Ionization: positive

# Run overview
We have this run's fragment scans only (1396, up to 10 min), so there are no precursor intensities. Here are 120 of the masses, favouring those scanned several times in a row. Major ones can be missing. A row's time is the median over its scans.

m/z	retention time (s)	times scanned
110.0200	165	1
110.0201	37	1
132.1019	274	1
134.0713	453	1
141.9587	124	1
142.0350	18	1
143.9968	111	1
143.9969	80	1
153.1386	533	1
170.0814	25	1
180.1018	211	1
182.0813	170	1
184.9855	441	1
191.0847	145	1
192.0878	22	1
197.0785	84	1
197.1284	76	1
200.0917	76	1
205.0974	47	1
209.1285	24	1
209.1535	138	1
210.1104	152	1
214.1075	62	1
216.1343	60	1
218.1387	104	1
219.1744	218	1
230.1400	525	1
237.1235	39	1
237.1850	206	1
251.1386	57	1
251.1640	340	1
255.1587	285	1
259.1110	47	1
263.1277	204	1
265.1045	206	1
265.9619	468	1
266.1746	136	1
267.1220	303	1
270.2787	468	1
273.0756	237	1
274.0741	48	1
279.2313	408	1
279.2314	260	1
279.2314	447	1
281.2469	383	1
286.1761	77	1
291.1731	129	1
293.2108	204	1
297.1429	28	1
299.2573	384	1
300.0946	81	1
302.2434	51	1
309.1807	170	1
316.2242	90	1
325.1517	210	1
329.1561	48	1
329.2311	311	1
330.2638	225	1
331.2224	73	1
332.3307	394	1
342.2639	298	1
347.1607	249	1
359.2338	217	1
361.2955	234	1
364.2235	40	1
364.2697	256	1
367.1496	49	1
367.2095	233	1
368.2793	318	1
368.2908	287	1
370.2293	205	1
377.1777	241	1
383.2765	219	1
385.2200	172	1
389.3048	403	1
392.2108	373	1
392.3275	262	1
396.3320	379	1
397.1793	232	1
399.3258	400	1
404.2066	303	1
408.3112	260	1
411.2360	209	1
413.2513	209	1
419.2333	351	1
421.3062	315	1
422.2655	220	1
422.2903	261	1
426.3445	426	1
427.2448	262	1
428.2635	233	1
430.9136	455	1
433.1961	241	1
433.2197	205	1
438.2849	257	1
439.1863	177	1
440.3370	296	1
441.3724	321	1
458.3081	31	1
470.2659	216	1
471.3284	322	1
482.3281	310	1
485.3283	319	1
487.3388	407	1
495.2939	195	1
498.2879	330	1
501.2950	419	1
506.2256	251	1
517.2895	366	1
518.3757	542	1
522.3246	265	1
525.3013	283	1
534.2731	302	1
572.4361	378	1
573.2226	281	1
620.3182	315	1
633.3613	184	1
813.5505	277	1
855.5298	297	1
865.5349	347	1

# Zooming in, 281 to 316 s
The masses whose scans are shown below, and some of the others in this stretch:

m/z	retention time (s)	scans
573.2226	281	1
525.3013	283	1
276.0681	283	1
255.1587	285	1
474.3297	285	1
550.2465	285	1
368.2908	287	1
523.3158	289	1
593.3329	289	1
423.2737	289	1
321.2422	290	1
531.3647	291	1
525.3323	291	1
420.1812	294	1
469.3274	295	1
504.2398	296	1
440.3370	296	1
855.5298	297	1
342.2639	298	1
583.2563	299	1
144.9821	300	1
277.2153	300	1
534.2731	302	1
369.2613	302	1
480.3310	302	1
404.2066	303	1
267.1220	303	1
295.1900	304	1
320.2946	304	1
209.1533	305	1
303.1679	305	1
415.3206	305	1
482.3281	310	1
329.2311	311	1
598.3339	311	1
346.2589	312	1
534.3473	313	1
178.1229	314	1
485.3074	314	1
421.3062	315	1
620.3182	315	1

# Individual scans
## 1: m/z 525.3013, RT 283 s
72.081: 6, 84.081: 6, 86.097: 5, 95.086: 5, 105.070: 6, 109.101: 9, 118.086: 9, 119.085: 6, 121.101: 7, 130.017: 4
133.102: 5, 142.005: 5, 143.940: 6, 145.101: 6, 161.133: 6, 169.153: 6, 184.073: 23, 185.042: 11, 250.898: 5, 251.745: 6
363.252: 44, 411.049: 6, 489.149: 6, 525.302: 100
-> Low-mass fragments fit 161.133 C12H17+, 145.101 C11H13+, 133.102 C10H13+, 121.101 C9H13+, 119.085 C9H11+, 118.086 C5H12NO2+, 109.101 C8H13+, 105.070 C8H9+, 95.086 C7H11+, 86.097 C5H12N+, 84.081 C5H10N+, 72.081 C4H10N+.

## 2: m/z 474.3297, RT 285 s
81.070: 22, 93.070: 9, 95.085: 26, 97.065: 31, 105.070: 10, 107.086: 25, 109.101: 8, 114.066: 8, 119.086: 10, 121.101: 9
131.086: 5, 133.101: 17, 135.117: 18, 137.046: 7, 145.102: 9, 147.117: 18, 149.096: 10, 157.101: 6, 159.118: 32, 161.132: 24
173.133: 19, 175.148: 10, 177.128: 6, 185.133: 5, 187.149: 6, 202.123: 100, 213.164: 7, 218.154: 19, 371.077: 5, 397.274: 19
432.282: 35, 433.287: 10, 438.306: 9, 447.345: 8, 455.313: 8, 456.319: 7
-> Best ion formula, uncertain: C29H45O5+. The selected precursor is its M+1 isotope peak.

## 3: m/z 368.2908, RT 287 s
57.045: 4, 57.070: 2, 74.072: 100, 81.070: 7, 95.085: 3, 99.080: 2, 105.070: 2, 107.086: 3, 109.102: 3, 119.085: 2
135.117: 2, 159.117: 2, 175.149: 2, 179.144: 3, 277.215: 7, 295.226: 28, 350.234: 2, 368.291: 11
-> Best ion formula, uncertain: C20H38N3O3+.
Structure candidates for C20H37N3O3 [M+H]+, most likely first: 24% C=C(CCCO)C1CCC(C)(O)C2CCC(O)(CCNC(=N)NC)C2C1; 76% none of these
Peak formulas, by exact mass: 368.291 C20H38N3O3+ (precursor); 295.226 C18H31O3+; 277.215 C18H29O2+; 81.070 C6H9+; 57.045 C2H5N2+

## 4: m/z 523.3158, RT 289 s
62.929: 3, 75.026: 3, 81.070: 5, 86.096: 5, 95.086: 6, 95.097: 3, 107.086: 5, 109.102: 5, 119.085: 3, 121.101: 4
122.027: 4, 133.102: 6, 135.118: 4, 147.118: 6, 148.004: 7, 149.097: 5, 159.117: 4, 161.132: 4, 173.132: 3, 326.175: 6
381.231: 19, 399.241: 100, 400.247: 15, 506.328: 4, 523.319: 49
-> Low-mass fragments fit 147.118 C11H15+, 133.102 C10H13+, 109.102 C8H13+, 95.086 C7H11+, 86.096 C5H12N+, 81.070 C6H9+. Ranked ion formulas (unconfirmed): C31H43N2O5+ 0.27.

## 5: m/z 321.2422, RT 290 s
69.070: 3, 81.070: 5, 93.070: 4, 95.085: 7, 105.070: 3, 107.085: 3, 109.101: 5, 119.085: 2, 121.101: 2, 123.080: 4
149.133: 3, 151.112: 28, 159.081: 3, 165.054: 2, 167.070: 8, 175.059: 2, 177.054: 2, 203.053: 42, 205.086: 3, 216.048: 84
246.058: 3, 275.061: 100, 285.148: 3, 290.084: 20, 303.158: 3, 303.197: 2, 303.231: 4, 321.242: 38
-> C20H33O3+; most likely C20H32O3 as [M+H]+. No structure assigned. Some main peaks are unassigned, so the spectrum may be mixed.

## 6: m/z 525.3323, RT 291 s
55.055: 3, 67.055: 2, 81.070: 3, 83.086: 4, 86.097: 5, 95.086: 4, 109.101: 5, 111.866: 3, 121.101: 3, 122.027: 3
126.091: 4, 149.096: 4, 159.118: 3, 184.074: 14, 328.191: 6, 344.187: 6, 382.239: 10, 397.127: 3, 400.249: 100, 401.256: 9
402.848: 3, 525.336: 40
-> Low-mass fragments fit 109.101 C8H13+. Ranked ion formulas (unconfirmed): C31H45N2O5+ 0.32.

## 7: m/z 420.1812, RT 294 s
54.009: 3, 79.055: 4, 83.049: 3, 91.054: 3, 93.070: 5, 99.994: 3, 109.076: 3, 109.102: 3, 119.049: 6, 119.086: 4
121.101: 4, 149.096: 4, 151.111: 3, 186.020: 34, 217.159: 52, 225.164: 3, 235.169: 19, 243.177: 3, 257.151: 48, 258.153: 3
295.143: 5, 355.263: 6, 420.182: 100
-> C20H31NNaO5S+; most likely C20H31NO5S as [M+Na]+. No structure assigned.
Peak formulas, by exact mass: 420.182 C20H31NNaO5S+ (precursor); 257.151 C15H22NaO2+; 243.177 C14H27OS+; 235.169 C15H23O2+; 217.159 C15H21O+; 151.111 C10H15O+; 149.096 C10H13O+; 121.101 C9H13+; 119.086 C9H11+; 119.049 C8H7O+; 109.102 C8H13+; 93.070 C7H9+; 91.054 C7H7+; 83.049 C5H7O+; 79.055 C6H7+

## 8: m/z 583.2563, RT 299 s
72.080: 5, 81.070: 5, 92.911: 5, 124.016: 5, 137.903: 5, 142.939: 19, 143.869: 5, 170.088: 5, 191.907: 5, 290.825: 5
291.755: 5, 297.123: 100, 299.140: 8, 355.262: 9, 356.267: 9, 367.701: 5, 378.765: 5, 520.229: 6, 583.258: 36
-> Best ion formula, uncertain: C33H35N4O6+.
Peak formulas, by exact mass: 583.258 C33H35N4O6+ (precursor); 299.140 C17H19N2O3+; 297.123 C17H17N2O3+; 81.070 C6H9+; 72.080 C4H10N+

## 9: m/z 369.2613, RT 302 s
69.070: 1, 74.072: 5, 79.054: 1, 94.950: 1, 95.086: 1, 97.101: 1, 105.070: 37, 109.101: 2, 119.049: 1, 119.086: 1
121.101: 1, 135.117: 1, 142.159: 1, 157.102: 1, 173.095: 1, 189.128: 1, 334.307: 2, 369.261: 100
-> C19H38NaO5+; most likely C19H38O5 as [M+Na]+. No structure assigned. Likely class: Fatty Acyls. Another ion of the same compound would help confirm this.
Peak formulas, by exact mass: 369.261 C19H38NaO5+ (precursor); 109.101 C8H13+; 105.070 C8H9+

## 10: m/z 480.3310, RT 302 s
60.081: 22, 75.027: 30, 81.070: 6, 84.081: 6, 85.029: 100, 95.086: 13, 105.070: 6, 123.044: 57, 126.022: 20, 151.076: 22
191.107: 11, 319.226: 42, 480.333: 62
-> Fragments are those of a acylcarnitine. Mass fits CAR 20:4;O2, C27H45NO6, as [M+H]+.
Peak formulas, by exact mass: 480.333 C27H46NO6+ (precursor); 319.226 C20H31O3+; 191.107 C12H15O2+; 151.076 C9H11O2+; 123.044 C7H7O2+; 105.070 C8H9+; 95.086 C7H11+; 85.029 C4H5O2+; 84.081 C5H10N+; 81.070 C6H9+; 60.081 C3H10N+

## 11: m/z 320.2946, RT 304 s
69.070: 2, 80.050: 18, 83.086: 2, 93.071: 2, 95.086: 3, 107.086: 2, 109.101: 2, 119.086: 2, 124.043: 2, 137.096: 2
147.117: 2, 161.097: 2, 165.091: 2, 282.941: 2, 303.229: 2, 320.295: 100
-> Best ion formula, uncertain: C21H38NO+.
Structure candidates for C21H37NO [M+H]+, most likely first: 8% CC(N)C1CCC2C3CCC4CC(O)CCC4(C)C3CCC12C; 7% Funtumidine, CC(O)C1CCC2C3CCC4CC(N)CCC4(C)C3CCC12C; 3% 5-(14-methylpentadecyl)-1H-pyrrole-2-carbaldehyde, CC(C)CCCCCCCCCCCCCc1ccc(C=O)[nH]1; 82% none of these
Peak formulas, by exact mass: 320.295 C21H38NO+ (precursor); 161.097 C11H13O+; 147.117 C11H15+; 137.096 C9H13O+; 119.086 C9H11+; 109.101 C8H13+; 107.086 C8H11+; 95.086 C7H11+; 93.071 C7H9+; 83.086 C6H11+; 80.050 C5H6N+; 69.070 C5H9+

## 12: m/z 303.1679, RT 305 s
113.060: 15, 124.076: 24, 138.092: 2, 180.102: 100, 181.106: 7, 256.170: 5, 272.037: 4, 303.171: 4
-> Low-mass fragments fit 124.076 C7H10NO+, 113.060 C6H9O2+. Ranked ion formulas (unconfirmed): C10H28N2O6P+ 0.11.

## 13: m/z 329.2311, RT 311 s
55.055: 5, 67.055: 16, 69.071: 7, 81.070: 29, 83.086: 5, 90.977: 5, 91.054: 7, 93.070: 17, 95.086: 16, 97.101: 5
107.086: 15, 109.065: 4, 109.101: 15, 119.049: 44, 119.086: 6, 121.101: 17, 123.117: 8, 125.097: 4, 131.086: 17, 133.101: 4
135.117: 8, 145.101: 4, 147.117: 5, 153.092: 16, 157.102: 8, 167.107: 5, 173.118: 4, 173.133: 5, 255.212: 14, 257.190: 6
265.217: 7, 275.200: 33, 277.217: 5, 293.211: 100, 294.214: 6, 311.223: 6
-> Ion formula C18H33O5+; adduct and structure open. Likely class: Fatty Acyls.
Peak formulas, by exact mass: 311.223 C18H31O4+; 293.211 C18H29O3+; 275.200 C18H27O2+; 265.217 C17H29O2+; 257.190 C18H25O+; 173.133 C13H17+; 167.107 C10H15O2+; 157.102 C12H13+; 153.092 C9H13O2+; 147.117 C11H15+; 145.101 C11H13+; 135.117 C10H15+; 133.101 C10H13+; 131.086 C10H11+; 125.097 C8H13O+; 123.117 C9H15+; 121.101 C9H13+; 119.086 C9H11+; 119.049 C8H7O+; 109.101 C8H13+; 107.086 C8H11+; 97.101 C7H13+; 95.086 C7H11+; 93.070 C7H9+; 91.054 C7H7+; 83.086 C6H11+; 81.070 C6H9+; 69.071 C5H9+; 67.055 C5H7+; 55.055 C4H7+

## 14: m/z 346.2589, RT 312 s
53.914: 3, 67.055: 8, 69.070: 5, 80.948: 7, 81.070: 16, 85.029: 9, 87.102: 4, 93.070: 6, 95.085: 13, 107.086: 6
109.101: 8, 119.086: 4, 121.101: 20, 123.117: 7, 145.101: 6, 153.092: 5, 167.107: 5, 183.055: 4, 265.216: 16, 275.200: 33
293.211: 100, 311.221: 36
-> C18H36NO5+; most likely C18H32O5 as [M+NH4]+. No structure assigned.
Peak formulas, by exact mass: 311.221 C18H31O4+; 293.211 C18H29O3+; 275.200 C18H27O2+; 265.216 C17H29O2+; 167.107 C10H15O2+; 153.092 C9H13O2+; 145.101 C11H13+; 123.117 C9H15+; 121.101 C9H13+; 109.101 C8H13+; 107.086 C8H11+; 95.085 C7H11+; 93.070 C7H9+; 85.029 C4H5O2+; 81.070 C6H9+; 69.070 C5H9+; 67.055 C5H7+

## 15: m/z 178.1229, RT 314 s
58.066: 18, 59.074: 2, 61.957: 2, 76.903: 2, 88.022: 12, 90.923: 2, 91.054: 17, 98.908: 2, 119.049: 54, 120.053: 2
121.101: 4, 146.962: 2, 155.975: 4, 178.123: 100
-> Ion formula C11H16NO+; adduct and structure open.
Structure candidates for C11H16NO [M]+, most likely first: 34% (3-formylphenyl)methyl-trimethylazanium, C[N+](C)(C)Cc1cccc(C=O)c1; 27% (2-formylphenyl)methyl-trimethylazanium, C[N+](C)(C)Cc1ccccc1C=O; 16% trimethyl(phenacyl)azanium, C[N+](C)(C)CC(=O)c1ccccc1; 4% (4-formylphenyl)methyl-trimethylazanium, C[N+](C)(C)Cc1ccc(C=O)cc1; 19% none of these
Peak formulas, by exact mass: 178.123 C11H16NO+ (precursor); 121.101 C9H13+; 119.049 C8H7O+; 91.054 C7H7+; 58.066 C3H8N+

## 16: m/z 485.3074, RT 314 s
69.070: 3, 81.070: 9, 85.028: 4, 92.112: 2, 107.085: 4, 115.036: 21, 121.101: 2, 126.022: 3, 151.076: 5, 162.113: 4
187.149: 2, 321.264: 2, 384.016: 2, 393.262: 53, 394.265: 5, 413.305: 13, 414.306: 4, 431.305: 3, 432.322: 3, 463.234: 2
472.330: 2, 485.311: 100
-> Ion formula C24H46NaO8+; adduct and structure open.
Peak formulas, by exact mass: 485.311 C24H46NaO8+ (precursor); 393.262 C21H38NaO5+; 321.264 C17H37O5+; 187.149 C14H19+; 151.076 C9H11O2+; 121.101 C9H13+; 115.036 C3H8NaO3+; 107.085 C8H11+; 85.028 C4H5O2+; 81.070 C6H9+; 69.070 C5H9+

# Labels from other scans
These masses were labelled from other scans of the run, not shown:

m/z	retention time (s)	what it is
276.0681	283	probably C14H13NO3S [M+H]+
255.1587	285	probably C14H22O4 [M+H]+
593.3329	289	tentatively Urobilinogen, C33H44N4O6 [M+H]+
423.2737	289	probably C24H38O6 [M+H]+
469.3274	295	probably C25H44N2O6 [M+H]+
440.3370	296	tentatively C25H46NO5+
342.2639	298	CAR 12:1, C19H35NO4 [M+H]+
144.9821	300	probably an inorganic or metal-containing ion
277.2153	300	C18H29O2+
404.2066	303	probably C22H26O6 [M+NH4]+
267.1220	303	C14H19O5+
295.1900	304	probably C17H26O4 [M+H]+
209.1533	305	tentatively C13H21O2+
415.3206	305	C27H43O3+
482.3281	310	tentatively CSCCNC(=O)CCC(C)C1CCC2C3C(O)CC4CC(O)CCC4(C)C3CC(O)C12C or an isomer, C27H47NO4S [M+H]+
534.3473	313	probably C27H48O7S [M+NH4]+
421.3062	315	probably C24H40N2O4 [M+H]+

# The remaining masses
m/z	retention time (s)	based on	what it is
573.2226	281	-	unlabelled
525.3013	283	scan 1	unlabelled
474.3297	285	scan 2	perhaps an isotope peak of C29H45O5+
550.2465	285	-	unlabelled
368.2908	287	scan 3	tentatively C20H38N3O3+
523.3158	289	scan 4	unlabelled
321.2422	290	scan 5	probably C20H32O3 [M+H]+ (the spectrum may be mixed)
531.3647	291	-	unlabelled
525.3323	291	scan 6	unlabelled
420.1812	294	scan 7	probably C20H31NO5S [M+Na]+
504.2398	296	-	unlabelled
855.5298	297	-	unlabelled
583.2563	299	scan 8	tentatively C33H35N4O6+
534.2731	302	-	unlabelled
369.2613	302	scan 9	probably C19H38O5 [M+Na]+
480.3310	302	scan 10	CAR 20:4;O2, C27H45NO6 [M+H]+
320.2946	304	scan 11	tentatively C21H38NO+
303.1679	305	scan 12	unlabelled
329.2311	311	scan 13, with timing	probably [M+H]+ of the molecule that gives 346.2589 (C18H32O5)
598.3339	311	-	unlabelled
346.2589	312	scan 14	probably C18H32O5 [M+NH4]+
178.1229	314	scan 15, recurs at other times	C11H16NO+ (perhaps background, or a peak's tail)
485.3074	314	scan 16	C24H46NaO8+
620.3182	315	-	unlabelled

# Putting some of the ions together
- At 312 s, 2 masses probably come from one molecule, C18H32O5: 346.2589 [M+NH4]+ and 329.2311 [M+H]+.